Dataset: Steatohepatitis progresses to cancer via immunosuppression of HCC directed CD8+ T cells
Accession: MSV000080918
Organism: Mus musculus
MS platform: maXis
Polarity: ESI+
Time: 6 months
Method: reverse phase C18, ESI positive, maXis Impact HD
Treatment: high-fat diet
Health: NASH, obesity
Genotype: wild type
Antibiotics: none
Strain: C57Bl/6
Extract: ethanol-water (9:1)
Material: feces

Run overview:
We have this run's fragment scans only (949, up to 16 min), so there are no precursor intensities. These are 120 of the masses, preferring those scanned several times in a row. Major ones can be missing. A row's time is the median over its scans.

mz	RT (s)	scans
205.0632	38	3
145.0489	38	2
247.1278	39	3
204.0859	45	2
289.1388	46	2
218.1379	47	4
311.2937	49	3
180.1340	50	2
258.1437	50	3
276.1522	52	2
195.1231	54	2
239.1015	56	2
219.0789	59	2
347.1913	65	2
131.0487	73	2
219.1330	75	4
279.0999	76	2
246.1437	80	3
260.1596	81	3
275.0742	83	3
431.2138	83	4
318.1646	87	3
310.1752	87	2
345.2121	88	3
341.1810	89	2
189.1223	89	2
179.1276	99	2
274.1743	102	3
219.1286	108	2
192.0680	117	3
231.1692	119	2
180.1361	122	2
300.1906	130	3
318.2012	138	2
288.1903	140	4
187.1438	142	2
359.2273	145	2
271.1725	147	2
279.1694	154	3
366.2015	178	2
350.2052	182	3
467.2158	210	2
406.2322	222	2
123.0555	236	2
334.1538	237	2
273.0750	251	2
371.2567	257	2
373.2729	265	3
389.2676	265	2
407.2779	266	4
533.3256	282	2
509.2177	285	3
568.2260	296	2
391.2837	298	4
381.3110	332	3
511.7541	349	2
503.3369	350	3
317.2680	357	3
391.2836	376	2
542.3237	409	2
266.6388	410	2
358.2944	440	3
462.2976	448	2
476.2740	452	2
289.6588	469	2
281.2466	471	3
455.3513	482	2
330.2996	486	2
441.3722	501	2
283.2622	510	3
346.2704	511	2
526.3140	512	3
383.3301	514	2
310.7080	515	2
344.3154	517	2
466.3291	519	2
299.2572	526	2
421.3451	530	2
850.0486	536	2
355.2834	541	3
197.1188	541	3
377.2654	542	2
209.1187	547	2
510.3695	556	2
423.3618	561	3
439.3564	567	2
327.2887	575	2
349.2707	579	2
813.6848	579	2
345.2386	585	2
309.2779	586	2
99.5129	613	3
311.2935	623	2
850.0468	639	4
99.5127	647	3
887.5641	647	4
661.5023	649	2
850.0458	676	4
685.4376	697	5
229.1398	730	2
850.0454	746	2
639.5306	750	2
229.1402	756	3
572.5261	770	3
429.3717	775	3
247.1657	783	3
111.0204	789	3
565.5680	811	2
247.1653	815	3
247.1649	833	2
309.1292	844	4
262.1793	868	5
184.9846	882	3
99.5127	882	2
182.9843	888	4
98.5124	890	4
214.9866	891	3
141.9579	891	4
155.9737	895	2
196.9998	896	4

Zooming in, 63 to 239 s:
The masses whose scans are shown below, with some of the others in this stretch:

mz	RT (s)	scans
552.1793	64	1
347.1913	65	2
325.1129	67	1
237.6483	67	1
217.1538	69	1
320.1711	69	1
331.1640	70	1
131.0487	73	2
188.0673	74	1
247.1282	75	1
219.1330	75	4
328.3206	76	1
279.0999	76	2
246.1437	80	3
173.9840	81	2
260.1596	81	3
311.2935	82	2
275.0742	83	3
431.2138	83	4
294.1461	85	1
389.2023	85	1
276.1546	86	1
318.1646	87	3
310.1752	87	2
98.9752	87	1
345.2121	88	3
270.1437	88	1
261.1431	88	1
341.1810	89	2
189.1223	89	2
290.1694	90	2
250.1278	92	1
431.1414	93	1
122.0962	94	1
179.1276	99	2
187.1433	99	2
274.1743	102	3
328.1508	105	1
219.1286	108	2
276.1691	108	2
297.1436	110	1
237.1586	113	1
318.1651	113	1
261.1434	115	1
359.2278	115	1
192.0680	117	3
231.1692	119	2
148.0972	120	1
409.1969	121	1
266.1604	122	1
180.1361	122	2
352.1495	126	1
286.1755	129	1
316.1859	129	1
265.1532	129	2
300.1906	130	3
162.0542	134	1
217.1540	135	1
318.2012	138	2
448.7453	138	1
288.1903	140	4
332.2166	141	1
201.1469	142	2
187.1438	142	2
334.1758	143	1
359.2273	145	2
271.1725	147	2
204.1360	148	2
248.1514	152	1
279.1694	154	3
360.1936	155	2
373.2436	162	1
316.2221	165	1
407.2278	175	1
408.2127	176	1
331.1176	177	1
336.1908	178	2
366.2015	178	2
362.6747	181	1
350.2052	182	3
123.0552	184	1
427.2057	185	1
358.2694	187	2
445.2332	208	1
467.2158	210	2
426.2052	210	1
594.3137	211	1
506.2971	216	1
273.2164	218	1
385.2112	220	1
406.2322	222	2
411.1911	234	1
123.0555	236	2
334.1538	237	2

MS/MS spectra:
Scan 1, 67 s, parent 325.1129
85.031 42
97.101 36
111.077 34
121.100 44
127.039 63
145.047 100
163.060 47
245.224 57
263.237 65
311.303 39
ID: Mass differences fit C6H10O5 to 163.060. By mass alone: 97.101 C7H13+.

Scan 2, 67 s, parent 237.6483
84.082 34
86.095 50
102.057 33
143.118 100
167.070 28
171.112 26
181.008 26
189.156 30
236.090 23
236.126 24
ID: No annotation.

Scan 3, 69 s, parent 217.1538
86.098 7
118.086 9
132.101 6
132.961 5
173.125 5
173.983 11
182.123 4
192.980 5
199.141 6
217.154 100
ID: Ion formula C10H21N2O3+; adduct and structure open. A better scan would help confirm this.

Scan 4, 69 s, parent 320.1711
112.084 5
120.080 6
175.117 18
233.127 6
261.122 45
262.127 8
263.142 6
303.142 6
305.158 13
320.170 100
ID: Ion formula probably C15H22N5O3+.
Peak assignments:
120.080 C8H10N+
175.117 C6H15N4O2+
233.127 C13H17N2O2+ loss of C2H5N3O
261.122 C14H17N2O3+ loss of CH5N3
320.170 C15H22N5O3+ (precursor)

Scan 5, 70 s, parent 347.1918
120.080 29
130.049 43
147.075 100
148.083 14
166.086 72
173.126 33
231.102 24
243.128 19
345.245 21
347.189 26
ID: Ion formula probably C14H27N4O6+. A better scan would help confirm this.
Peak assignments:
120.080 C8H10N+
130.049 C5H8NO3+
147.075 C5H11N2O3+
166.086 C9H12NO2+
243.128 C6H19N4O6+
347.189 C14H27N4O6+ (precursor)

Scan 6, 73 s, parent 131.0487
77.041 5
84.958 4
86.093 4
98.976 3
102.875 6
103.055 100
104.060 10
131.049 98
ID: Ion formula C9H7O+; adduct and structure open. A better scan would help confirm this.
Peak assignments:
103.055 C8H7+ loss of CO
131.049 C9H7O+ (precursor)

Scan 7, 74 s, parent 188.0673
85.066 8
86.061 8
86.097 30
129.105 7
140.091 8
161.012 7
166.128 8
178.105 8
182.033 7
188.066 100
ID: Ion formula probably C6H10N3O4+. A better scan would help confirm this.

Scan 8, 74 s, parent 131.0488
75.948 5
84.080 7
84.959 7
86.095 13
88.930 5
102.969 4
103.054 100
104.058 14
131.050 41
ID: Mass differences fit CO to 103.054. By mass alone: 103.054 C8H7+, 84.080 C5H10N+.

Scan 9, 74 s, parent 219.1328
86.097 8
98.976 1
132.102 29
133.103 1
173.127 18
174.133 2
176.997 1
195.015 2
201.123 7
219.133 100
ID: Tentatively Serylleucine, CC(C)CC(NC(=O)C(N)CO)C(=O)O or a related isomer (C9H18N2O4, [M+H]+).
Peak assignments:
86.097 C5H12N+
132.102 C6H14NO2+ loss of C3H5NO2
173.127 C8H17N2O2+ loss of CH2O2
201.123 C9H17N2O3+ loss of H2O
219.133 C9H19N2O4+ (precursor)

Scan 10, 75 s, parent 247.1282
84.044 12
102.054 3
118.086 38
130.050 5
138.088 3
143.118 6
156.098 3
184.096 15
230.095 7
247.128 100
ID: Tentatively gamma-glutamylvaline, CC(C)C(NC(=O)CCC(N)C(=O)O)C(=O)O (C10H18N2O5, [M+H]+).
Peak assignments:
84.044 C4H6NO+
102.054 C4H8NO2+
118.086 C5H12NO2+
130.050 C5H8NO3+
143.118 C7H15N2O+
184.096 C9H14NO3+ loss of CH5NO2
247.128 C10H19N2O5+ (precursor)
Ranked candidates for C10H18N2O5 [M+H]+:
gamma-glutamylvaline, CC(C)C(NC(=O)CCC(N)C(=O)O)C(=O)O: 66%
2-amino-5-[[(1S)-1-carboxybutyl]amino]-5-oxopentanoic acid, CCCC(NC(=O)CCC(N)C(=O)O)C(=O)O: 8%
something else: 26%

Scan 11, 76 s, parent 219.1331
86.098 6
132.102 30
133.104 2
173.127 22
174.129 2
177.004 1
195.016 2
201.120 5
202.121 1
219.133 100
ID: C9H19N2O4+; most likely C9H18N2O4 as [M+H]+. No structure assigned. A better scan would help confirm this.
Peak assignments:
132.102 C6H14NO2+ loss of C3H5NO2
173.127 C8H17N2O2+ loss of CH2O2
219.133 C9H19N2O4+ (precursor)
Ranked candidates for C9H18N2O4 [M+H]+:
Serylleucine, CC(C)CC(NC(=O)C(N)CO)C(=O)O: 31%
Ser-Ile, CCC(C)C(NC(=O)C(N)CO)C(=O)O: 8%
something else: 61%

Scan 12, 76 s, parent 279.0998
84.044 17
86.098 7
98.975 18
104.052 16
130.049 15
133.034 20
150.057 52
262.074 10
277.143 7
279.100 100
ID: Tentatively gamma-Glutamylmethionine, CSCCC(NC(=O)CCC(N)C(=O)O)C(=O)O (C10H18N2O5S, [M+H]+). Class: Carboxylic acids and derivatives.
Peak assignments:
84.044 C4H6NO+
98.975 H3O4S+
104.052 C4H10NS+
130.049 C5H8NO3+
150.057 C5H12NO2S+
262.074 C10H16NO5S+ loss of NH3
279.100 C10H19N2O5S+ (precursor)
Ranked candidates for C10H18N2O5S [M+H]+:
gamma-Glutamylmethionine, CSCCC(NC(=O)CCC(N)C(=O)O)C(=O)O: 51%
something else: 49%

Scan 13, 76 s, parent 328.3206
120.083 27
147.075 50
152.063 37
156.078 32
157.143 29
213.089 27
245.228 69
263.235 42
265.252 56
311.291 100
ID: Ion formula C20H42NO2+; adduct and structure open. Much of the strong signal is not assigned to this ion.

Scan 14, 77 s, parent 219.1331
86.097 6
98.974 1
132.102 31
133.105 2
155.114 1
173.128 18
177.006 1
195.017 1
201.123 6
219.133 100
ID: Tentatively Serylleucine, CC(C)CC(NC(=O)C(N)CO)C(=O)O or a related isomer (C9H18N2O4, [M+H]+). Class: Carboxylic acids and derivatives.
Peak assignments:
86.097 C5H12N+
132.102 C6H14NO2+ loss of C3H5NO2
173.128 C8H17N2O2+ loss of CH2O2
201.123 C9H17N2O3+ loss of H2O
219.133 C9H19N2O4+ (precursor)

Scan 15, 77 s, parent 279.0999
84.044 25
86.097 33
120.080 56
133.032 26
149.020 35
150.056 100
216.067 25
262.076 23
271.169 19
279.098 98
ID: Ion formula C10H19N2O5S+; adduct and structure open. A better scan would help confirm this.

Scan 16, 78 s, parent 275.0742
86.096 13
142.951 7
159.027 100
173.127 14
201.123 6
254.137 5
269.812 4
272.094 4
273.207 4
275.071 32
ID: Tentatively Deoxyinosine, O=c1[nH]cnc2c1ncn2C1CC(O)C(CO)O1 (C10H12N4O4, [M+Na]+).
Peak assignments:
159.027 C5H4N4NaO+
Ranked candidates for C10H12N4O4 [M+Na]+:
Deoxyinosine, O=c1[nH]cnc2c1ncn2C1CC(O)C(CO)O1: 56%
something else: 44%

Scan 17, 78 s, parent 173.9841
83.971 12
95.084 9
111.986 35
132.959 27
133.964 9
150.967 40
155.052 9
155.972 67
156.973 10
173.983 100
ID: Reads as inorganic or metal-containing ion.

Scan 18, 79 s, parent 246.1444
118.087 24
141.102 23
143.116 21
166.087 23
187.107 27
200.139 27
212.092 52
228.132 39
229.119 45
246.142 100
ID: Ion formula C10H20N3O4+; adduct and structure open.
Peak assignments:
118.087 C5H12NO2+
141.102 C7H13N2O+
143.116 C7H15N2O+
166.087 C9H12NO2+
187.107 C8H15N2O3+ loss of C2H5NO
200.139 C9H18N3O2+ loss of CH2O2
229.119 C10H17N2O4+ loss of NH3
246.142 C10H20N3O4+ (precursor)

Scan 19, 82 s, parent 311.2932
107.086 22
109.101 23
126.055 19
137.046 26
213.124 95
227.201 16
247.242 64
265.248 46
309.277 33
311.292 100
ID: Ion formula probably C20H39O2+.

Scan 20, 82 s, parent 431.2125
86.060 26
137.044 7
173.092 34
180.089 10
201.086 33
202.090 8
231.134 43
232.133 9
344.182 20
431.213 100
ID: C18H31N4O8+; most likely C18H30N4O8 as [M+H]+. No structure assigned.
Peak assignments:
86.060 C4H8NO+
137.044 C4H9O5+
173.092 C7H13N2O3+
201.086 C8H13N2O4+
231.134 C10H19N2O4+
232.133 C14H18NO2+
344.182 C15H26N3O6+ loss of C3H5NO2
431.213 C18H31N4O8+ (precursor)
Ranked candidates for C18H30N4O8 [M+H]+:
CC(C)C(NC(=O)C1CC(O)CN1C(=O)C1CC(O)CN1C(=O)C(N)CO)C(=O)O (in silico): 20%
something else: 80%

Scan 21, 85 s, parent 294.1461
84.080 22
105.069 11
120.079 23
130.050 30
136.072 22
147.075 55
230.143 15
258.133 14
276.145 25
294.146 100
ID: Tentatively Phe-Gln, NC(=O)CCC(NC(=O)C(N)Cc1ccccc1)C(=O)O or a related isomer (C14H19N3O4, [M+H]+). A better scan would help confirm this.
Peak assignments:
84.080 C5H10N+
105.069 C8H9+
130.050 C5H8NO3+
136.072 C3H10N3O3+
147.075 C5H11N2O3+
294.146 C14H20N3O4+ (precursor)
Ranked candidates for C14H19N3O4 [M+H]+:
Phe-Gln, NC(=O)CCC(NC(=O)C(N)Cc1ccccc1)C(=O)O: 35%
something else: 65%

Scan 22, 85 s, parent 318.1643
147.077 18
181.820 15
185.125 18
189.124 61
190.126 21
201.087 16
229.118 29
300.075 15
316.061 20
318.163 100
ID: Ion formula C13H24N3O6+; adduct and structure open. A better scan would help confirm this.

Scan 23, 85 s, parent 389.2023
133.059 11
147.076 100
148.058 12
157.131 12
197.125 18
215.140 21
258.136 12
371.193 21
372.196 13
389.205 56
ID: Ion formula probably C16H29N4O7+. A better scan would help confirm this.
Peak assignments:
147.076 C5H11N2O3+
197.125 C5H17N4O4+
215.140 C10H19N2O3+
371.193 C16H27N4O6+ loss of H2O
389.205 C16H29N4O7+ (precursor)
Ranked candidates for C16H28N4O7 [M+H]+:
Leu-Glu-Gln, CC(C)CC(N)C(=O)NC(CCC(=O)O)C(=O)NC(CCC(N)=O)C(=O)O: 14%
Ile-Glu-Gln, CCC(C)C(N)C(=O)NC(CCC(=O)O)C(=O)NC(CCC(N)=O)C(=O)O: 8%
something else: 78%

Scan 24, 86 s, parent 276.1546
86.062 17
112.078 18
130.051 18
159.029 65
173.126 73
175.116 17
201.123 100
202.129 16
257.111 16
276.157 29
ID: Ion formula probably C11H22N3O5+. A better scan would help confirm this.

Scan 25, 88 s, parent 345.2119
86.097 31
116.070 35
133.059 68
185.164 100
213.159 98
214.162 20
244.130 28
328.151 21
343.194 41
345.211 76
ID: Ion formula probably C15H29N4O5+. The call may need more than this one scan.
Peak assignments:
86.097 C5H12N+
116.070 C5H10NO2+
133.059 C4H9N2O3+
185.164 C10H21N2O+
213.159 C11H21N2O2+
345.211 C15H29N4O5+ (precursor)
Ranked candidates for C15H28N4O5 [M+H]+:
Val-Asn-Leu, CC(C)CC(NC(=O)C(CC(N)=O)NC(=O)C(N)C(C)C)C(=O)O: 8%
Val-Asn-Ile, CCC(C)C(NC(=O)C(CC(N)=O)NC(=O)C(N)C(C)C)C(=O)O: 3%
something else: 89%

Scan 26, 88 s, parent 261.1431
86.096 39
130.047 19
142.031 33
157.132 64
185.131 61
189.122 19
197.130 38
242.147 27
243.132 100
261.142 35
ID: Ion formula C11H21N2O5+; adduct and structure open. A better scan would help confirm this.

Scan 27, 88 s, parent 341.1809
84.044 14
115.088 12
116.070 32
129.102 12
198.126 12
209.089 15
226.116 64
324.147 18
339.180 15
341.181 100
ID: By mass alone: 116.070 C5H10NO2+, 84.044 C4H6NO+. Commonly read as 84.044 (glutamate or glutamine fragment), though other structures fit.

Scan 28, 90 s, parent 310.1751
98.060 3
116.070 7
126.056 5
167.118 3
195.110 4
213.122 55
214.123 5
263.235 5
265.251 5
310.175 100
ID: [M+H]+ of C15H23N3O4; probably Pro-Pro-Pro, O=C(O)C1CCCN1C(=O)C1CCCN1C(=O)C1CCCN1 or a near isomer.
Peak assignments:
98.060 C5H8NO+
116.070 C5H10NO2+
126.056 C6H8NO2+
167.118 C9H15N2O+
213.122 C10H17N2O3+ loss of C5H7NO
310.175 C15H24N3O4+ (precursor)

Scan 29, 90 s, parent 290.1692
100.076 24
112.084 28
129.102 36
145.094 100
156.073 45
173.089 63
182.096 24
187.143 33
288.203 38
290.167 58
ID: Unassigned.

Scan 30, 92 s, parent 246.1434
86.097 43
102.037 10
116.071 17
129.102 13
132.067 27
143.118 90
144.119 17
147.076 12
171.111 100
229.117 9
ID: Ion formula probably C10H20N3O4+.
Peak assignments:
86.097 C5H12N+
116.071 C5H10NO2+
129.102 C6H13N2O+
143.118 C7H15N2O+
147.076 C5H11N2O3+ loss of C5H9NO
171.111 C8H15N2O2+ loss of C2H5NO2
229.117 C10H17N2O4+ loss of NH3
Ranked candidates for C10H19N3O4 [M+H]+:
Gly-Leu-Gly, CC(C)CC(NC(=O)CN)C(=O)NCC(=O)O: 39%
something else: 61%

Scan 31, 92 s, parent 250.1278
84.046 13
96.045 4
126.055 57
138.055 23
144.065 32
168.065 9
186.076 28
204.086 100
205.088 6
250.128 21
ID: Tentatively CCOC1OC(CO)C(O)C(O)C1NC(C)=O (C10H19NO6, [M+H]+).
Peak assignments:
96.045 C5H6NO+
126.055 C6H8NO2+
138.055 C7H8NO2+
144.065 C6H10NO3+
168.065 C8H10NO3+
186.076 C8H12NO4+
204.086 C8H14NO5+ loss of C2H6O
250.128 C10H20NO6+ (precursor)
Ranked candidates for C10H19NO6 [M+H]+:
CCOC1OC(CO)C(O)C(O)C1NC(C)=O: 61%
something else: 39%

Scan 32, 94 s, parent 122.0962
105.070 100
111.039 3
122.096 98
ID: Ion formula C8H12N+; adduct and structure open.
Peak assignments:
105.070 C8H9+ loss of NH3
122.096 C8H12N+ (precursor)

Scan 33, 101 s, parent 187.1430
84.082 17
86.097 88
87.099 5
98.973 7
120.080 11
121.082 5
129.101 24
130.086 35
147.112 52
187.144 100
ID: Ion formula C9H19N2O2+; adduct and structure open.
Peak assignments:
84.082 C5H10N+
86.097 C5H12N+
120.080 C8H10N+
129.101 C6H13N2O+ loss of C3H6O
130.086 C6H12NO2+ loss of C3H7N
147.112 C6H15N2O2+ loss of C3H4
187.144 C9H19N2O2+ (precursor)

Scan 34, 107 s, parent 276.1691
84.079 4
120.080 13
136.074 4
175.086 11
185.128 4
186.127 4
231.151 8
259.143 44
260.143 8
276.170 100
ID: Ion formula C15H22N3O2+; adduct and structure open.
Peak assignments:
84.079 C5H10N+
120.080 C8H10N+
136.074 C8H10NO+
175.086 C10H11N2O+
185.128 C9H17N2O2+ loss of C6H5N
186.127 C13H16N+ loss of C2H6N2O2
259.143 C15H19N2O2+ loss of NH3
276.170 C15H22N3O2+ (precursor)
Ranked candidates for C15H21N3O2 [M+H]+:
3-(4-aminobutyl)-6-benzylpiperazine-2,5-dione, NCCCCC1NC(=O)C(Cc2ccccc2)NC1=O: 41%
something else: 59%

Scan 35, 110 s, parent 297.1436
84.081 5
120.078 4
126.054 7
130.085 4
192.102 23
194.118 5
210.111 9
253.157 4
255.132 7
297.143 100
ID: C14H21N2O5+; most likely C14H20N2O5 as [M+H]+. No structure assigned.
Peak assignments:
84.081 C5H10N+
126.054 C6H8NO2+
192.102 C11H14NO2+
194.118 C11H16NO2+
210.111 C11H16NO3+ loss of C3H5NO2
255.132 C12H19N2O4+ loss of C2H2O
297.143 C14H21N2O5+ (precursor)
Ranked candidates for C14H20N2O5 [M+H]+:
CC(=O)NC(CCCCn1cc(O)c(=O)cc1C)C(=O)O (in silico): 9%
CC(=O)NC(CCCCn1ccc(=O)c(O)c1C)C(=O)O (in silico): 5%
something else: 86%

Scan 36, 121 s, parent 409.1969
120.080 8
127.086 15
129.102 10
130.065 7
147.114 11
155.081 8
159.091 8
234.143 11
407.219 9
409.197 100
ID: By mass alone: 130.065 C9H8N+, 120.080 C8H10N+. Commonly read as 130.065 (indole methylene), 120.080 (phenylalanine immonium), though other structures fit.

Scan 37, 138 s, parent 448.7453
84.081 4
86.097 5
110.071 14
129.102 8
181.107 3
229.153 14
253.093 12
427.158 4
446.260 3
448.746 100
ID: By mass alone: 86.097 C5H12N+, 84.081 C5H10N+. Commonly read as 86.097 (leucine or isoleucine immonium), 84.081 (lysine or pipecolate immonium), though other structures fit.

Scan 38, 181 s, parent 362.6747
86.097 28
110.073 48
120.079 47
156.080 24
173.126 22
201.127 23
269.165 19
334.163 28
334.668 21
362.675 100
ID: By mass alone: 156.080 C11H10N+, 86.097 C5H12N+. Commonly read as 86.097 (leucine or isoleucine immonium), though other structures fit.

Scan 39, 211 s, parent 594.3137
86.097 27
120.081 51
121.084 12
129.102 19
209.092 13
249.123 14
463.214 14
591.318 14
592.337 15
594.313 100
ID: C28H44N5O9+; most likely C28H43N5O9 as [M+H]+. No structure assigned. A better scan would help confirm this.
Peak assignments:
86.097 C5H12N+
120.081 C8H10N+
129.102 C6H13N2O+
209.092 C10H13N2O3+
249.123 C13H17N2O3+
594.313 C28H44N5O9+ (precursor)

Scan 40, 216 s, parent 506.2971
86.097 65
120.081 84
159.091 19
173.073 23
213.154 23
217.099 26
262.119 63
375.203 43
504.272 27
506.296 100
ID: By mass alone: 120.081 C8H10N+, 86.097 C5H12N+. Commonly read as 120.081 (phenylalanine immonium), 86.097 (leucine or isoleucine immonium), though other structures fit.

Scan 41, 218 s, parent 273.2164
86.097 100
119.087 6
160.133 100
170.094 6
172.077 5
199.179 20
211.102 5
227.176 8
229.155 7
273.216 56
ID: C14H29N2O3+; most likely C14H28N2O3 as [M+H]+. No structure assigned. Class: Carboxylic acids and derivatives.
Peak assignments:
86.097 C5H12N+
119.087 C9H11+
160.133 C8H18NO2+
199.179 C11H23N2O+ loss of C3H6O2
227.176 C12H23N2O2+ loss of C2H6O
229.155 C11H21N2O3+ loss of C3H8
273.216 C14H29N2O3+ (precursor)

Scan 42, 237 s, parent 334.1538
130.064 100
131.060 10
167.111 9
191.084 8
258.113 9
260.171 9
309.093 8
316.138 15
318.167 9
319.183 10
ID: Ion formula probably C20H20N3O2+.
Peak assignments:
130.064 C9H8N+
131.060 C8H7N2+
191.084 C15H11+

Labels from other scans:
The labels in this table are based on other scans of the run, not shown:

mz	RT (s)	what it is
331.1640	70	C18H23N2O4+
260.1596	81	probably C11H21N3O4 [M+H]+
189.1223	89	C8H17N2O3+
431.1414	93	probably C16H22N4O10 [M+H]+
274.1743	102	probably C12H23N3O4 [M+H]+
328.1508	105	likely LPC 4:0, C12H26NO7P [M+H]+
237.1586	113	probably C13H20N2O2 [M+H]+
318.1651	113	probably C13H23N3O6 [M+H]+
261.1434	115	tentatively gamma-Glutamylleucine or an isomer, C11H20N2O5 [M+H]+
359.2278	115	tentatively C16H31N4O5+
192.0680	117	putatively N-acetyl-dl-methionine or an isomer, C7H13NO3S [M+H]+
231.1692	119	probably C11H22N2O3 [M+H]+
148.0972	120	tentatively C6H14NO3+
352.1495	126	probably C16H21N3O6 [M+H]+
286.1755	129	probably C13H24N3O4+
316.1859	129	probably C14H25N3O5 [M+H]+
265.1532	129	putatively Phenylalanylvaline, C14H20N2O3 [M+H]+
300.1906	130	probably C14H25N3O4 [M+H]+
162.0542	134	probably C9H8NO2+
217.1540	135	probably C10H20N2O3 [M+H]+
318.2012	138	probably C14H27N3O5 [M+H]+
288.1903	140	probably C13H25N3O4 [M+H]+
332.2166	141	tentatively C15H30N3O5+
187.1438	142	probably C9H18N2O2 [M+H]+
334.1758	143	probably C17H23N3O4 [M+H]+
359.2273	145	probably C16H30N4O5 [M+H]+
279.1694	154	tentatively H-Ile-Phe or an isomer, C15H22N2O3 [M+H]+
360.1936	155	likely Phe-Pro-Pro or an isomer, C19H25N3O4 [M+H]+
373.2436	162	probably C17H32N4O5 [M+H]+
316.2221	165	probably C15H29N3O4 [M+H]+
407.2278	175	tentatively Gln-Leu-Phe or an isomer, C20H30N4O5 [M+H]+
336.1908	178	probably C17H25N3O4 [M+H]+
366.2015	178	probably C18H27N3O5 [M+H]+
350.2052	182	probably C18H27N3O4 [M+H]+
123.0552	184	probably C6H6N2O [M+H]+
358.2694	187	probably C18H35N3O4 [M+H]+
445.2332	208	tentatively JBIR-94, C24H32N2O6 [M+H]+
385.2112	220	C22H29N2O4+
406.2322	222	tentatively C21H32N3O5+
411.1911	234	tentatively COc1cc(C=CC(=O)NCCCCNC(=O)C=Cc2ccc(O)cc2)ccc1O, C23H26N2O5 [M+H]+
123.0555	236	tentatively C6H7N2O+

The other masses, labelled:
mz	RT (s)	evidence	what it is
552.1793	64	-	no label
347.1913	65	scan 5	tentatively C14H27N4O6+
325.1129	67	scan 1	no label
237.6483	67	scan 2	no label
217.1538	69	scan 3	probably C10H21N2O3+
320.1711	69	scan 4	tentatively C15H22N5O3+
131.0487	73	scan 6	probably C9H7O+
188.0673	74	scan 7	tentatively C6H10N3O4+
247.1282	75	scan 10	tentatively gamma-glutamylvaline, C10H18N2O5 [M+H]+
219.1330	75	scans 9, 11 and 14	tentatively Serylleucine or an isomer, C9H18N2O4 [M+H]+
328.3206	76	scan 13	probably C20H42NO2+ (the spectrum may be mixed)
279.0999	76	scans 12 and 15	tentatively gamma-Glutamylmethionine, C10H18N2O5S [M+H]+
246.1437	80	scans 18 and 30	C10H20N3O4+
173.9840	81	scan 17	probably an inorganic or metal-containing ion
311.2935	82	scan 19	tentatively C20H39O2+
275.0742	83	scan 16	tentatively Deoxyinosine, C10H12N4O4 [M+Na]+
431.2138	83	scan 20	probably C18H30N4O8 [M+H]+
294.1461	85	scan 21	tentatively Phe-Gln or an isomer, C14H19N3O4 [M+H]+
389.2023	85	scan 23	tentatively C16H29N4O7+
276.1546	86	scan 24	tentatively C11H22N3O5+
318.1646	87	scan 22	probably C13H24N3O6+
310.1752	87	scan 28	likely Pro-Pro-Pro or an isomer, C15H23N3O4 [M+H]+
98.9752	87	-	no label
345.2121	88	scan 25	tentatively C15H29N4O5+
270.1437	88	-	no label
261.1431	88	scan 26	probably C11H21N2O5+
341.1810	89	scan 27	no label
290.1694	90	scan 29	no label
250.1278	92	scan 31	tentatively CCOC1OC(CO)C(O)C(O)C1NC(C)=O, C10H19NO6 [M+H]+
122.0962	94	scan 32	C8H12N+
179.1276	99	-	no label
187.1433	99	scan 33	C9H19N2O2+
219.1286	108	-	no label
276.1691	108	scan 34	C15H22N3O2+
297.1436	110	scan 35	probably C14H20N2O5 [M+H]+
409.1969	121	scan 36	no label
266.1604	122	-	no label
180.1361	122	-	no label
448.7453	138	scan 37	no label
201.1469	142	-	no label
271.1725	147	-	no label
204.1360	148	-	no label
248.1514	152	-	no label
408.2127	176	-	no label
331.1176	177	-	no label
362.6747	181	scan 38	no label
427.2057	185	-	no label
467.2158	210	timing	probably [M+Na]+ of the molecule that gives 445.2332 (tentatively JBIR-94)
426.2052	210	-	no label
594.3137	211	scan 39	probably C28H43N5O9 [M+H]+
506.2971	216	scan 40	no label
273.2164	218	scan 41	probably C14H28N2O3 [M+H]+
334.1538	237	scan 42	tentatively C20H20N3O2+

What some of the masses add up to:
- At 208 s, 2 masses probably come from one molecule, tentatively JBIR-94 (C24H32N2O6): 445.2332 [M+H]+ and 467.2158 [M+Na]+.